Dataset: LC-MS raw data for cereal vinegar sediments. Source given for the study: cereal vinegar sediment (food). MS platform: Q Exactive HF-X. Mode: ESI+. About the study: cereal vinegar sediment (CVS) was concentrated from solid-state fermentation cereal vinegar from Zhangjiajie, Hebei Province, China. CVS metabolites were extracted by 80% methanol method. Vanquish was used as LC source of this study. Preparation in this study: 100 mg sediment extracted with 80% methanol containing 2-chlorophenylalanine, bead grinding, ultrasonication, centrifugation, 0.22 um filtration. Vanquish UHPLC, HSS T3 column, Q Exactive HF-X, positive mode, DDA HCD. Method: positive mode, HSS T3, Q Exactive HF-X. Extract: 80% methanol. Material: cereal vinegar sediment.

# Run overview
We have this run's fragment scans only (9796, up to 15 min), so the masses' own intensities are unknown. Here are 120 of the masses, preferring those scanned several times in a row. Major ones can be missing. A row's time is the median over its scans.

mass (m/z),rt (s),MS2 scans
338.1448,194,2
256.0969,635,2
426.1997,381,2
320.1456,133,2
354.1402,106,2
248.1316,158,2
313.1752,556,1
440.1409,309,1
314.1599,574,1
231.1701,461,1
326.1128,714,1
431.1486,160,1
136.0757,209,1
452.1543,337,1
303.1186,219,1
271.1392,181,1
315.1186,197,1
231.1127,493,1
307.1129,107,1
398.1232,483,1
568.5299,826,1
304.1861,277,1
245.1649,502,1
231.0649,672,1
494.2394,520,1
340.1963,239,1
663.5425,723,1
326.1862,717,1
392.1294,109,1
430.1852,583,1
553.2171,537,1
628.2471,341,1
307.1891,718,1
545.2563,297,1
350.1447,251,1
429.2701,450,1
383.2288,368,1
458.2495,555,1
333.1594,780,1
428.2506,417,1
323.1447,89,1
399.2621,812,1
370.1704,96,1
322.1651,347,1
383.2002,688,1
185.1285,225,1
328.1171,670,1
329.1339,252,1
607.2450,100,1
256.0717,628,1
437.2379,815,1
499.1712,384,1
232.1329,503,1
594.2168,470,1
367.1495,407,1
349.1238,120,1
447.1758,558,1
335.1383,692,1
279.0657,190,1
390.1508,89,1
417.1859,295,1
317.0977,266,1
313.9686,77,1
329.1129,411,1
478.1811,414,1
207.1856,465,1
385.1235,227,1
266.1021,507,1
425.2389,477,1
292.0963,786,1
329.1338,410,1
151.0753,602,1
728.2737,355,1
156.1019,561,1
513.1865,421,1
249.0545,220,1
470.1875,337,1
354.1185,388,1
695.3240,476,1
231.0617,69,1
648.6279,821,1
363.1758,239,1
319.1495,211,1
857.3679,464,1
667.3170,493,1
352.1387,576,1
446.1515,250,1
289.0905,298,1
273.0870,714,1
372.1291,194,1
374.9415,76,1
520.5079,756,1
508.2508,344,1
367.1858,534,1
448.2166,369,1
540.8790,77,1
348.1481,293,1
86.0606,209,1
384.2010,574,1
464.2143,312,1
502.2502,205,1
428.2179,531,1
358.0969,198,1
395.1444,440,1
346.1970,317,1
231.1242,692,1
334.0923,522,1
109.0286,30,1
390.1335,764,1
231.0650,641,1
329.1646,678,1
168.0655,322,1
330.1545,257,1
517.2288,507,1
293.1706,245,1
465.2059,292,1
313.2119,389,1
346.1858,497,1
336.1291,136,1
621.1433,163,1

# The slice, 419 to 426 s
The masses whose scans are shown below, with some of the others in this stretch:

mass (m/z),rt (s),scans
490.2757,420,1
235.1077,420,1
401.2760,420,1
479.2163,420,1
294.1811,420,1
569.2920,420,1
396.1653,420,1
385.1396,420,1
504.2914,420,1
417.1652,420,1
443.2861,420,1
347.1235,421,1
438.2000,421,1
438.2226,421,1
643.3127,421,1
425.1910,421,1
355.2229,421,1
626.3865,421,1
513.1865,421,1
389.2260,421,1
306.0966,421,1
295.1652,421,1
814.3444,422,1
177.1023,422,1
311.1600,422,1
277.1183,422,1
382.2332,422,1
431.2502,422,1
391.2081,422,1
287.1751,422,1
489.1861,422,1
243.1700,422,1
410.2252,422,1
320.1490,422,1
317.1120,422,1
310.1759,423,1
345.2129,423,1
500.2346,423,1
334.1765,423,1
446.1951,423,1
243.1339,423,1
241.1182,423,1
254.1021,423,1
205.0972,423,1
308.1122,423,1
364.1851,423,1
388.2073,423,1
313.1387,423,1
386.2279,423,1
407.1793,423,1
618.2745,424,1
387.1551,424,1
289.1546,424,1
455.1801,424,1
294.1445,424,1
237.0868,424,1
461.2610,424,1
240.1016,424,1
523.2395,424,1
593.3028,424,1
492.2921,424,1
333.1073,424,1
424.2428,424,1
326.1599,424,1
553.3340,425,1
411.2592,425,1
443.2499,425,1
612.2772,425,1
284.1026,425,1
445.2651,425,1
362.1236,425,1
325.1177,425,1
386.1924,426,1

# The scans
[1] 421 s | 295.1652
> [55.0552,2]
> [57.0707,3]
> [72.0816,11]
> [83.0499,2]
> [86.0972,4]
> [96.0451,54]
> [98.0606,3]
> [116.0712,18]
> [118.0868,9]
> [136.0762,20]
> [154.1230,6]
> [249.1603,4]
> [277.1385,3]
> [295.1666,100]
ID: Ion formula probably C15H23N2O4+. This ion alone may not settle the call.
Peak formulas, by exact mass:
57.0707: C4H9+
72.0816: C4H10N+
83.0499: C5H7O+
86.0972: C5H12N+
96.0451: C5H6NO+ (C10H17NO3 lost)
98.0606: C5H8NO+ (C10H15NO3 lost)
116.0712: C5H10NO2+ (C10H13NO2 lost)
118.0868: C5H12NO2+ (C10H11NO2 lost)
136.0762: C8H10NO+ (C7H13NO3 lost)
154.1230: C9H16NO+ (C6H7NO3 lost)
249.1603: C14H21N2O2+ (CH2O2 lost)
295.1666: precursor

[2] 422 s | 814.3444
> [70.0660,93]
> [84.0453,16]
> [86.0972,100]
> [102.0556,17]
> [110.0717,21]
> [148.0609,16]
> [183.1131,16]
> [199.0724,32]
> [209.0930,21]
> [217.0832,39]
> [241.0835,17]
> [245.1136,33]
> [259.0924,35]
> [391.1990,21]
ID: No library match. Formula: undetermined. Small ions: 110.0717 C5H8N3+, 102.0556 C4H8NO2+, 86.0972 C5H12N+, 84.0453 C4H6NO+, 70.0660 C4H8N+.

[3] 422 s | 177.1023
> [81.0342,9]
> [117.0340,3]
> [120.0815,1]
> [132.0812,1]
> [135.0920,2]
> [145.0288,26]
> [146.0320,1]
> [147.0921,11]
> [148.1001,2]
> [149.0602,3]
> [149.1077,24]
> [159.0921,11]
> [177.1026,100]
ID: Ion C10H13N2O+, likely [M+H]+ of C10H12N2O; structure open.
Peak formulas, by exact mass:
81.0342: C5H5O+ (C5H8N2 lost)
117.0340: C8H5O+ (C2H8N2 lost)
135.0920: C8H11N2+ (C2H2O lost)
147.0921: C9H11N2+ (CH2O lost)
149.1077: C9H13N2+ (CO lost)
159.0921: C10H11N2+ (H2O lost)
177.1026: precursor

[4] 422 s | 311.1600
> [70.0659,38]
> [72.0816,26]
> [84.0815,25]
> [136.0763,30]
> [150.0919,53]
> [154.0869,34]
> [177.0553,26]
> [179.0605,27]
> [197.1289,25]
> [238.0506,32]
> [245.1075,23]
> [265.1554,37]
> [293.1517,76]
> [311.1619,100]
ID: Ion formula probably C15H23N2O5+.
Peak formulas, by exact mass:
70.0659: C4H8N+
72.0816: C4H10N+
84.0815: C5H10N+
136.0763: C8H10NO+ (C7H13NO4 lost)
150.0919: C9H12NO+ (C6H11NO4 lost)
154.0869: C8H12NO2+ (C7H11NO3 lost)
177.0553: C10H9O3+ (C5H14N2O2 lost)
179.0605: C12H7N2+
197.1289: C10H17N2O2+ (C5H6O3 lost)
265.1554: C14H21N2O3+ (CH2O2 lost)
293.1517: C15H21N2O4+ (H2O lost)
311.1619: precursor

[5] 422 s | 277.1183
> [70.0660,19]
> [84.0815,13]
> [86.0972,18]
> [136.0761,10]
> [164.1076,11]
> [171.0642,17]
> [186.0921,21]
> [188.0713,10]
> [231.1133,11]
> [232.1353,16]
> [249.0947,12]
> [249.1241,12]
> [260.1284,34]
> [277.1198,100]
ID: Ion C14H17N2O4+, likely [M+H]+ of C14H16N2O4; structure open.
Peak formulas, by exact mass:
70.0660: C4H8N+
84.0815: C5H10N+ (C9H7NO4 lost)
86.0972: C5H12N+ (C9H5NO4 lost)
136.0761: C8H10NO+ (C6H7NO3 lost)
164.1076: C10H14NO+ (C4H3NO3 lost)
186.0921: C12H12NO+ (C2H5NO3 lost)
188.0713: C11H10NO2+ (C3H7NO2 lost)
231.1133: C13H15N2O2+ (CH2O2 lost)
249.1241: C13H17N2O3+ (CO lost)
277.1198: precursor

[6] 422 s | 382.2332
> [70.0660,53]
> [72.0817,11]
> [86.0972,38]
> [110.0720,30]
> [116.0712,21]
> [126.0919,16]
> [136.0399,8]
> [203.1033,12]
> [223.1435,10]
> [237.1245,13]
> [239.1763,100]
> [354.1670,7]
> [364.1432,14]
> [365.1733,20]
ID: Ion formula probably C19H32N3O5+.
Peak formulas, by exact mass:
70.0660: C4H8N+
72.0817: C4H10N+
86.0972: C5H12N+
110.0720: C5H8N3+
116.0712: C5H10NO2+
126.0919: C7H12NO+
136.0399: C7H6NO2+
203.1033: C8H15N2O4+ (C11H17NO lost)
237.1245: C12H17N2O3+ (C7H15NO2 lost)
239.1763: C13H23N2O2+ (C6H9NO3 lost)

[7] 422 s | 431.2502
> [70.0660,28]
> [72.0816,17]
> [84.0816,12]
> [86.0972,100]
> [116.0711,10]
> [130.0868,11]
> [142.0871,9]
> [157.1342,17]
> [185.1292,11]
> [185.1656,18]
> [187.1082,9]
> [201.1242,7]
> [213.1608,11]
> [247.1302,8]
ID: Ion C19H35N4O7+, likely [M+H]+ of C19H34N4O7; structure open. Likely class: Polypeptides.
Peak formulas, by exact mass:
70.0660: C4H8N+
72.0816: C4H10N+
84.0816: C5H10N+
86.0972: C5H12N+
116.0711: C5H10NO2+
130.0868: C6H12NO2+
142.0871: C7H12NO2+
157.1342: C8H17N2O+
185.1292: C9H17N2O2+
185.1656: C10H21N2O+
187.1082: C8H15N2O3+
201.1242: C9H17N2O3+
213.1608: C11H21N2O2+
247.1302: C10H19N2O5+ (C9H16N2O2 lost)

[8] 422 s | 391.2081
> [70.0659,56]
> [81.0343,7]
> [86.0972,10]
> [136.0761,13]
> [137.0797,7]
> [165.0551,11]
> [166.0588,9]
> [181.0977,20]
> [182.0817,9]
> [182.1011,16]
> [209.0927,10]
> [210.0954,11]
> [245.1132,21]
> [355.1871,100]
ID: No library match. Ranked ion formulas (unconfirmed): C17H31N2O8+ 0.23. Small ions: 136.0761 C8H10NO+, 86.0972 C5H12N+, 81.0343 C5H5O+, 70.0659 C4H8N+.

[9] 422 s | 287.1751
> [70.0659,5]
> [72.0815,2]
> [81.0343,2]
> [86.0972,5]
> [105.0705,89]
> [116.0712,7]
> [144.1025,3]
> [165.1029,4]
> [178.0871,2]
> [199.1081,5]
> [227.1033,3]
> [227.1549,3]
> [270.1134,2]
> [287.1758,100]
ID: Ion formula probably C17H23N2O2+.
Peak formulas, by exact mass:
70.0659: C4H8N+
86.0972: C5H12N+
105.0705: C8H9+ (C9H14N2O2 lost)
116.0712: C5H10NO2+ (C12H13N lost)
165.1029: C9H13N2O+ (C8H10O lost)
287.1758: precursor

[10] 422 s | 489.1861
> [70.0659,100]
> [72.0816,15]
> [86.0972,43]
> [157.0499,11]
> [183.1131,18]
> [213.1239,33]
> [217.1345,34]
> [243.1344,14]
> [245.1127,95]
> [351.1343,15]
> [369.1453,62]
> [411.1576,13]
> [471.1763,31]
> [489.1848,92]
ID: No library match. Formula: undetermined. Small ions: 86.0972 C5H12N+, 72.0816 C4H10N+, 70.0659 C4H8N+.

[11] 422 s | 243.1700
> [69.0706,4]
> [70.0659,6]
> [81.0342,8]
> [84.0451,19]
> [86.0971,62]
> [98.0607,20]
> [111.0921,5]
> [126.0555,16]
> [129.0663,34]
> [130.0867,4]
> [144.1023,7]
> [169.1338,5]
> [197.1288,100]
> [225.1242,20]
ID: Composition C12H23N2O3+; not identified further. Likely class: Carboxylic acids and derivatives.
Peak formulas, by exact mass:
70.0659: C4H8N+ (C8H15NO3 lost)
81.0342: C5H5O+ (C7H18N2O2 lost)
84.0451: C4H6NO+ (C8H17NO2 lost)
86.0971: C5H12N+ (C7H11NO3 lost)
98.0607: C5H8NO+ (C7H15NO2 lost)
111.0921: C6H11N2+ (C6H12O3 lost)
126.0555: C6H8NO2+ (C6H15NO lost)
129.0663: C5H9N2O2+ (C7H14O lost)
144.1023: C7H14NO2+ (C5H9NO lost)
169.1338: C9H17N2O+ (C3H6O2 lost)
197.1288: C10H17N2O2+ (C2H6O lost)

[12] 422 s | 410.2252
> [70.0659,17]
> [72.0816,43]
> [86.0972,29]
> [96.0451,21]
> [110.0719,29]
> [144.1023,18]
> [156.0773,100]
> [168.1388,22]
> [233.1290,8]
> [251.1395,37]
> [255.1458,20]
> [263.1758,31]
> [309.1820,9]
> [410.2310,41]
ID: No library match. Formula: undetermined. Small ions: 168.1388 C10H18NO+, 156.0773 C6H10N3O2+, 144.1023 C7H14NO2+, 110.0719 C5H8N3+, 96.0451 C5H6NO+, 86.0972 C5H12N+, 72.0816 C4H10N+, 70.0659 C4H8N+.

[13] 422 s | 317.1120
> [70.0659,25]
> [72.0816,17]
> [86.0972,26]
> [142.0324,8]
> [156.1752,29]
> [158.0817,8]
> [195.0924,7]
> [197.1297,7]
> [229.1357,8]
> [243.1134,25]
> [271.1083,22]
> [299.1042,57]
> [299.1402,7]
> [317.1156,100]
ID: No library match. Formula: undetermined. Precursor loses CH2O2 to 271.1083, C2H2O3 to 243.1134. Small ions: 158.0817 C7H12NO3+, 86.0972 C5H12N+, 72.0816 C4H10N+, 70.0659 C4H8N+.

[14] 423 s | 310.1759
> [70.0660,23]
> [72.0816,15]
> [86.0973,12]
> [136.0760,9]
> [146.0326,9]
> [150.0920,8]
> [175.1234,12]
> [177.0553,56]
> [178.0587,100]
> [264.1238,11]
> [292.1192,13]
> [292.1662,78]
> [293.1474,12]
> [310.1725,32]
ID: Ion formula probably C15H24N3O4+.
Peak formulas, by exact mass:
70.0660: C4H8N+
72.0816: C4H10N+
86.0973: C5H12N+
136.0760: C8H10NO+ (C7H14N2O3 lost)
150.0920: C9H12NO+ (C6H12N2O3 lost)
175.1234: C11H15N2+ (C4H9NO4 lost)
177.0553: C10H9O3+ (C5H15N3O lost)
264.1238: C14H18NO4+ (CH6N2 lost)
292.1662: C15H22N3O3+ (H2O lost)

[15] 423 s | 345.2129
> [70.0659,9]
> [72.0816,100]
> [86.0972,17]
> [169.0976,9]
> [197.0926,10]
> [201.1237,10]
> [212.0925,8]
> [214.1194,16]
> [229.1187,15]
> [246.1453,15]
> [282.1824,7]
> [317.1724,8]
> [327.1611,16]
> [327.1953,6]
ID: Ion C15H29N4O5+, likely [M+H]+ of C15H28N4O5; structure open.
Peak formulas, by exact mass:
70.0659: C4H8N+
72.0816: C4H10N+
86.0972: C5H12N+
169.0976: C8H13N2O2+ (C7H16N2O3 lost)
197.0926: C9H13N2O3+ (C6H16N2O2 lost)
201.1237: C9H17N2O3+ (C6H12N2O2 lost)
212.0925: C10H14NO4+ (C5H15N3O lost)
214.1194: C9H16N3O3+ (C6H13NO2 lost)
229.1187: C10H17N2O4+ (C5H12N2O lost)
246.1453: C10H20N3O4+ (C5H9NO lost)
282.1824: C14H24N3O3+ (CH5NO2 lost)
Structure candidates for C15H28N4O5 [M+H]+, most likely first:
Val-Asn-Ile, CCC(C)C(NC(=O)C(CC(N)=O)NC(=O)C(N)C(C)C)C(=O)O, p=20%
Val-Asn-Leu, CC(C)CC(NC(=O)C(CC(N)=O)NC(=O)C(N)C(C)C)C(=O)O, p=7%
not listed, p=73%

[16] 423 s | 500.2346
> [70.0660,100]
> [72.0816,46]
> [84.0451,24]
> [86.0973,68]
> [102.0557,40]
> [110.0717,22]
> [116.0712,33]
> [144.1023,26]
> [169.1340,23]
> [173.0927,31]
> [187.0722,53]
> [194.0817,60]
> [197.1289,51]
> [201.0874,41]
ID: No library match. Ranked ion formulas (unconfirmed): C21H34N5O9+ 0.11. Small ions: 173.0927 C7H13N2O3+, 169.1340 C9H17N2O+, 144.1023 C7H14NO2+, 116.0712 C5H10NO2+, 110.0717 C5H8N3+, 102.0557 C4H8NO2+, 86.0973 C5H12N+, 84.0451 C4H6NO+, 72.0816 C4H10N+, 70.0660 C4H8N+.

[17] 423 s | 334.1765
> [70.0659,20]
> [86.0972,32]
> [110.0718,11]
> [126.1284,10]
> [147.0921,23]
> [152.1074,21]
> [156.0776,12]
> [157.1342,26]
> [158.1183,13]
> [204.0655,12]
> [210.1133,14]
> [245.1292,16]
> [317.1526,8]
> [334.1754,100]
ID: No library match. Ranked ion formulas (unconfirmed): C17H24N3O4+ 0.89. If right, neutral C17H23N3O4, [M+H]+. Under C17H24N3O4+: assigned ions: 245.1292 C14H17N2O2+, 210.1133 C11H16NO3+, 204.0655 C11H10NO3+, 158.1183 C8H16NO2+, 157.1342 C8H17N2O+, 156.0776 C6H10N3O2+, 152.1074 C9H14NO+, 147.0921 C9H11N2+, 126.1284 C8H16N+, 110.0718 C5H8N3+, 86.0972 C5H12N+, 70.0659 C4H8N+. Precursor loses NH3 to 317.1526.

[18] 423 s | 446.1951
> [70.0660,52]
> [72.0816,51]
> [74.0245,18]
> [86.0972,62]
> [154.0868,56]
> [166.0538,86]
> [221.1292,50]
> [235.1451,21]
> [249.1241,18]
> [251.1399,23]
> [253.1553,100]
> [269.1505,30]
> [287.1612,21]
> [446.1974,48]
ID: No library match. Ranked ion formulas (unconfirmed): C19H32N3O7S+ 0.46. Small ions: 154.0868 C8H12NO2+, 86.0972 C5H12N+, 74.0245 C2H4NO2+, 72.0816 C4H10N+, 70.0660 C4H8N+.

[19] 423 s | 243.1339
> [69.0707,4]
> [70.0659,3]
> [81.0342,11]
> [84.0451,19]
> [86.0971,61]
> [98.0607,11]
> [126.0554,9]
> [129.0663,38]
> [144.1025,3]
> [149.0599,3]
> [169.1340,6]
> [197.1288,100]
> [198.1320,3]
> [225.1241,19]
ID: Composition C11H19N2O4+; not identified further. Likely class: Carboxylic acids and derivatives. Possibly formed in the source.
Peak formulas, by exact mass:
69.0707: C5H9+ (C6H10N2O4 lost)
81.0342: C5H5O+ (C6H14N2O3 lost)
84.0451: C4H6NO+ (C7H13NO3 lost)
86.0971: C5H12N+ (C6H7NO4 lost)
98.0607: C5H8NO+ (C6H11NO3 lost)
126.0554: C6H8NO2+ (C5H11NO2 lost)
129.0663: C5H9N2O2+ (C6H10O2 lost)
169.1340: C9H17N2O+ (C2H2O3 lost)
197.1288: C10H17N2O2+ (CH2O2 lost)
225.1241: C11H17N2O3+ (H2O lost)

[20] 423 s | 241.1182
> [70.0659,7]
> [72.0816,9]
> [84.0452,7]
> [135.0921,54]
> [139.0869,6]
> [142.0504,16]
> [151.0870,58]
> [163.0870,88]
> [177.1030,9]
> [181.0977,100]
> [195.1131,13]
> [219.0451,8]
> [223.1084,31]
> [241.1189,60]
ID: Ion C11H17N2O4+, likely [M+H]+ of C11H16N2O4; structure open.
Peak formulas, by exact mass:
70.0659: C4H8N+ (C7H9NO4 lost)
72.0816: C4H10N+ (C7H7NO4 lost)
84.0452: C4H6NO+ (C7H11NO3 lost)
135.0921: C8H11N2+ (C3H6O4 lost)
139.0869: C7H11N2O+ (C4H6O3 lost)
142.0504: C6H8NO3+ (C5H9NO lost)
151.0870: C8H11N2O+ (C3H6O3 lost)
163.0870: C9H11N2O+ (C2H6O3 lost)
177.1030: C10H13N2O+ (CH2O2 + H2O lost)
181.0977: C9H13N2O2+ (C2H4O2 lost)
195.1131: C10H15N2O2+ (CH2O2 lost)
223.1084: C11H15N2O3+ (H2O lost)
241.1189: precursor

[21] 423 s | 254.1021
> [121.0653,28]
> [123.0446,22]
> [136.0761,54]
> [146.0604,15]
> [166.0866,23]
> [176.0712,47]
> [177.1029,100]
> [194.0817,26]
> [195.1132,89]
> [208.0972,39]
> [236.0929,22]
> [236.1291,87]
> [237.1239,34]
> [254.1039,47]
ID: Ion formula probably C12H16NO5+. Possibly formed in the source.

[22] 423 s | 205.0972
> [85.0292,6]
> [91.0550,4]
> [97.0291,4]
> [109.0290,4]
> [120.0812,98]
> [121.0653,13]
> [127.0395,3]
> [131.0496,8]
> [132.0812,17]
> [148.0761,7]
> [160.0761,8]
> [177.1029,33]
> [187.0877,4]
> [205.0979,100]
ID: Composition C11H13N2O2+; not identified further. Likely class: Carboxylic acids and derivatives. Possibly formed in the source.
Peak formulas, by exact mass:
85.0292: C4H5O2+ (C7H8N2 lost)
97.0291: C5H5O2+ (C6H8N2 lost)
120.0812: C8H10N+ (C3H3NO2 lost)
121.0653: C8H9O+ (C3H4N2O lost)
131.0496: C9H7O+ (C2H6N2O lost)
132.0812: C9H10N+ (C2H3NO2 lost)
148.0761: C9H10NO+ (C2H3NO lost)
160.0761: C10H10NO+ (CH3NO lost)
177.1029: C10H13N2O+ (CO lost)
187.0877: C11H11N2O+ (H2O lost)
205.0979: precursor

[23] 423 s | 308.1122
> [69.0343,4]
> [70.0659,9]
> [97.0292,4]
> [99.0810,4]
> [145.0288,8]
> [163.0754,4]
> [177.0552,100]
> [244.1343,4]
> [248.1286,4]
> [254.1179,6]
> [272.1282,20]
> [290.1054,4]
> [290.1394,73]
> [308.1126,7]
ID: Ion formula probably C15H18NO6+. A better scan would help confirm this.
Peak formulas, by exact mass:
69.0343: C4H5O+
70.0659: C4H8N+
99.0810: C6H11O+
145.0288: C9H5O2+ (C6H13NO4 lost)
177.0552: C10H9O3+ (C5H9NO3 lost)
308.1126: precursor

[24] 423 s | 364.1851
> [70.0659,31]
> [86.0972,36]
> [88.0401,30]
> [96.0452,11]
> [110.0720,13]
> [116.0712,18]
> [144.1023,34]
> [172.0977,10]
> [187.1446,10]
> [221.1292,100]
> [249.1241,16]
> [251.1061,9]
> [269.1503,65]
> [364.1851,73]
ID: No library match. Ranked ion formulas (unconfirmed): C18H26N3O5+ 0.45. Small ions: 172.0977 C8H14NO3+, 144.1023 C7H14NO2+, 116.0712 C5H10NO2+, 110.0720 C5H8N3+, 96.0452 C5H6NO+, 88.0401 C3H6NO2+, 86.0972 C5H12N+, 70.0659 C4H8N+.

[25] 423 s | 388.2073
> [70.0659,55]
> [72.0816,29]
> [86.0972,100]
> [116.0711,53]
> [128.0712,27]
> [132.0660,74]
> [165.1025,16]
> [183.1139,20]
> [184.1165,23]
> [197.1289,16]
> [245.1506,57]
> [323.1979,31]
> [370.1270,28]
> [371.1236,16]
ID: Ion C17H30N3O7+, likely [M+H]+ of C17H29N3O7; structure open.
Peak formulas, by exact mass:
70.0659: C4H8N+
72.0816: C4H10N+
86.0972: C5H12N+
116.0711: C5H10NO2+
128.0712: C6H10NO2+
132.0660: C5H10NO3+
165.1025: C9H13N2O+
183.1139: C9H15N2O2+
197.1289: C10H17N2O2+ (C7H13NO5 lost)
245.1506: C11H21N2O4+ (C6H9NO3 lost)

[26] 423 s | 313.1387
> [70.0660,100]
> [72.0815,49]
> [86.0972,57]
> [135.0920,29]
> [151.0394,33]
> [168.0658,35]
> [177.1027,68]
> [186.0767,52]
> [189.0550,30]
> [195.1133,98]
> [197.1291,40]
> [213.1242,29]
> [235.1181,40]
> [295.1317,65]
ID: Ion formula probably C14H21N2O6+.
Peak formulas, by exact mass:
70.0660: C4H8N+
72.0815: C4H10N+
86.0972: C5H12N+
135.0920: C8H11N2+ (C6H10O6 lost)
151.0394: C8H7O3+ (C6H14N2O3 lost)
168.0658: C8H10NO3+ (C6H11NO3 lost)
177.1027: C10H13N2O+ (C4H8O5 lost)
186.0767: C8H12NO4+ (C6H9NO2 lost)
189.0550: C11H9O3+
195.1133: C10H15N2O2+ (C4H6O4 lost)
197.1291: C10H17N2O2+ (C4H4O4 lost)
213.1242: C10H17N2O3+ (C4H4O3 lost)
235.1181: C10H19O6+ (C4H2N2 lost)

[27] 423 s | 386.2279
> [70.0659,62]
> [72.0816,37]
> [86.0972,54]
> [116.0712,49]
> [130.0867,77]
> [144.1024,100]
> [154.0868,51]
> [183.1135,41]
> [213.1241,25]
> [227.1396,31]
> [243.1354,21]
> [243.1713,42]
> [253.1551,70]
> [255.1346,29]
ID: Ion C18H32N3O6+, likely [M+H]+ of C18H31N3O6; structure open.
Peak formulas, by exact mass:
70.0659: C4H8N+
72.0816: C4H10N+
86.0972: C5H12N+
116.0712: C5H10NO2+
130.0867: C6H12NO2+
144.1024: C7H14NO2+
154.0868: C8H12NO2+
183.1135: C9H15N2O2+
213.1241: C10H17N2O3+ (C8H15NO3 lost)
227.1396: C11H19N2O3+ (C7H13NO3 lost)
243.1354: C11H19N2O4+ (C7H13NO2 lost)
243.1713: C12H23N2O3+ (C6H9NO3 lost)
253.1551: C13H21N2O3+ (C5H11NO3 lost)
255.1346: C12H19N2O4+ (C6H13NO2 lost)
Structure candidates for C18H31N3O6 [M+H]+, most likely first:
[propylamino-3-hydroxy-butan-1,4-dionyl]-isoleucyl-proline, CCCNC(=O)C(O)CC(=O)NC(C(=O)N1CCCC1C(=O)O)C(C)CC, p=16%
not listed, p=84%

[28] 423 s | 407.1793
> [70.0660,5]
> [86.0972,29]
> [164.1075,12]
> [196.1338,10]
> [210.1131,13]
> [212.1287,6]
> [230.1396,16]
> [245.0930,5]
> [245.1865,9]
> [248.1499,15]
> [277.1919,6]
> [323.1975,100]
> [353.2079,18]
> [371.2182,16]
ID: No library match. Formula: undetermined. Small ions: 164.1075 C10H14NO+, 86.0972 C5H12N+.

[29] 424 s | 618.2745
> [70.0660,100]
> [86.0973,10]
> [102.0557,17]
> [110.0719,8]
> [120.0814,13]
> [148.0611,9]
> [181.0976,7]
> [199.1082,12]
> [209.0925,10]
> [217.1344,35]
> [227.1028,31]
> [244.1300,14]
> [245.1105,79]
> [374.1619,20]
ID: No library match. Formula: undetermined. Small ions: 148.0611 C5H10NO4+, 120.0814 C8H10N+, 110.0719 C5H8N3+, 102.0557 C4H8NO2+, 86.0973 C5H12N+, 70.0660 C4H8N+.

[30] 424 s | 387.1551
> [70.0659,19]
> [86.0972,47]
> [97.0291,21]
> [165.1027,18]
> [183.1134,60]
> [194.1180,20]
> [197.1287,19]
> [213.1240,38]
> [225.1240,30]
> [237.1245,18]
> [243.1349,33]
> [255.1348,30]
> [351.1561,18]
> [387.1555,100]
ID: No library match. Ranked ion formulas (unconfirmed): C20H23N2O6+ 0.89. If right, neutral C20H22N2O6, [M+H]+. Under C20H23N2O6+: fragments: 255.1348 C12H19N2O4+, 237.1245 C12H17N2O3+, 225.1240 C11H17N2O3+, 213.1240 C10H17N2O3+, 197.1287 C10H17N2O2+, 194.1180 C11H16NO2+, 183.1134 C9H15N2O2+, 165.1027 C9H13N2O+, 97.0291 C5H5O2+, 86.0972 C5H12N+, 70.0659 C4H8N+.

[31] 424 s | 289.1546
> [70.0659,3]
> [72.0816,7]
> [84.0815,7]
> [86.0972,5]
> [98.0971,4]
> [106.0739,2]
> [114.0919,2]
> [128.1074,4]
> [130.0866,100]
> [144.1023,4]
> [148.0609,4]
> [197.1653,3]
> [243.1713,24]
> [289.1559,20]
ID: Ion formula probably C16H21N2O3+.
Peak formulas, by exact mass:
72.0816: C4H10N+
84.0815: C5H10N+
86.0972: C5H12N+
128.1074: C7H14NO+ (C9H7NO2 lost)
130.0866: C6H12NO2+ (C10H9NO lost)
144.1023: C7H14NO2+ (C9H7NO lost)
289.1559: precursor

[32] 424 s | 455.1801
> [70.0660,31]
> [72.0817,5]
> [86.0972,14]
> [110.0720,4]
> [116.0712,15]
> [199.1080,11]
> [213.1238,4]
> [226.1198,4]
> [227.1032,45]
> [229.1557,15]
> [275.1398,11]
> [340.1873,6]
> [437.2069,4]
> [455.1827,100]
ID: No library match. Formula: undetermined. Small ions: 116.0712 C5H10NO2+, 110.0720 C5H8N3+, 86.0972 C5H12N+, 72.0817 C4H10N+, 70.0660 C4H8N+.

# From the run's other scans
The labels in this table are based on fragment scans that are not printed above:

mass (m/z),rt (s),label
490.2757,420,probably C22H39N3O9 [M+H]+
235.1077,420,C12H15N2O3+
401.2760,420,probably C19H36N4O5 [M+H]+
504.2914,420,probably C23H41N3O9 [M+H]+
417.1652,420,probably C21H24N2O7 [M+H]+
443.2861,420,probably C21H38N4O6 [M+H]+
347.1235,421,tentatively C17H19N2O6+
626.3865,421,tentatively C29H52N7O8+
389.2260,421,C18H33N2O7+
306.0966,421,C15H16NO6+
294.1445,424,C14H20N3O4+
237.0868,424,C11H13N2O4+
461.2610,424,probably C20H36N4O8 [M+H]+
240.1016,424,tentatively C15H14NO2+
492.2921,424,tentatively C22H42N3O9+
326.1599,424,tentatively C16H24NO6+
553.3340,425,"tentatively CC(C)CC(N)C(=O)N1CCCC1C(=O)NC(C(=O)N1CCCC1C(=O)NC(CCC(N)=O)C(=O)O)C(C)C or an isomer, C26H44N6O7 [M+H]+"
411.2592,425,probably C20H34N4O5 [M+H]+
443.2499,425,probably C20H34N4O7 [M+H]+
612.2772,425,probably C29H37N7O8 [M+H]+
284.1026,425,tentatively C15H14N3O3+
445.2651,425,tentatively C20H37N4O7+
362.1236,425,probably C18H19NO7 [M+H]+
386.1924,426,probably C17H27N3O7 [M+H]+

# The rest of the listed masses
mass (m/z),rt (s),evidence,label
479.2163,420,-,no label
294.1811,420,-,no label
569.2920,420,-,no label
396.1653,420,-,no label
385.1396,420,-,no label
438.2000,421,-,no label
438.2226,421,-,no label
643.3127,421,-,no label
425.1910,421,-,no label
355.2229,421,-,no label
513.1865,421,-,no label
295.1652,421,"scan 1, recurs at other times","tentatively C15H23N2O4+ (perhaps background, or a peak's tail)"
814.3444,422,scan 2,no label
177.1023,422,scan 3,probably C10H12N2O [M+H]+
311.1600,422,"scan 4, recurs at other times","tentatively C15H23N2O5+ (perhaps background, or a peak's tail)"
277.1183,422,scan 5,probably C14H16N2O4 [M+H]+
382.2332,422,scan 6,tentatively C19H32N3O5+
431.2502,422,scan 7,probably C19H34N4O7 [M+H]+
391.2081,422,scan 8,no label
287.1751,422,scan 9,tentatively C17H23N2O2+
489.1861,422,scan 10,no label
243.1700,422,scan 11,C12H23N2O3+
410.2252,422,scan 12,no label
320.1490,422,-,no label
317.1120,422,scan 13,no label
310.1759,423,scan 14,tentatively C15H24N3O4+
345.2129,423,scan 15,probably C15H28N4O5 [M+H]+
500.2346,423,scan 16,no label
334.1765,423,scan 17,no label
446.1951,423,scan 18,no label
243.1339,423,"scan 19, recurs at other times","C11H19N2O4+ (perhaps background, or a peak's tail)"
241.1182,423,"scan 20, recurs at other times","probably C11H16N2O4 [M+H]+ (perhaps background, or a peak's tail)"
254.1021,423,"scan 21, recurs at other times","tentatively C12H16NO5+ (perhaps background, or a peak's tail)"
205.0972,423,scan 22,C11H13N2O2+
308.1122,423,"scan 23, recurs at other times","tentatively C15H18NO6+ (perhaps background, or a peak's tail)"
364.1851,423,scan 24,no label
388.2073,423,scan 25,probably C17H29N3O7 [M+H]+
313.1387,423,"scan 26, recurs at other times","tentatively C14H21N2O6+ (perhaps background, or a peak's tail)"
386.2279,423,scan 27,probably C18H31N3O6 [M+H]+
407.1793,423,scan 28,no label
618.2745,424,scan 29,no label
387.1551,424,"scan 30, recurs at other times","no label (perhaps background, or a peak's tail)"
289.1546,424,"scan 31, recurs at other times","tentatively C16H21N2O3+ (perhaps background, or a peak's tail)"
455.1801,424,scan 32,no label
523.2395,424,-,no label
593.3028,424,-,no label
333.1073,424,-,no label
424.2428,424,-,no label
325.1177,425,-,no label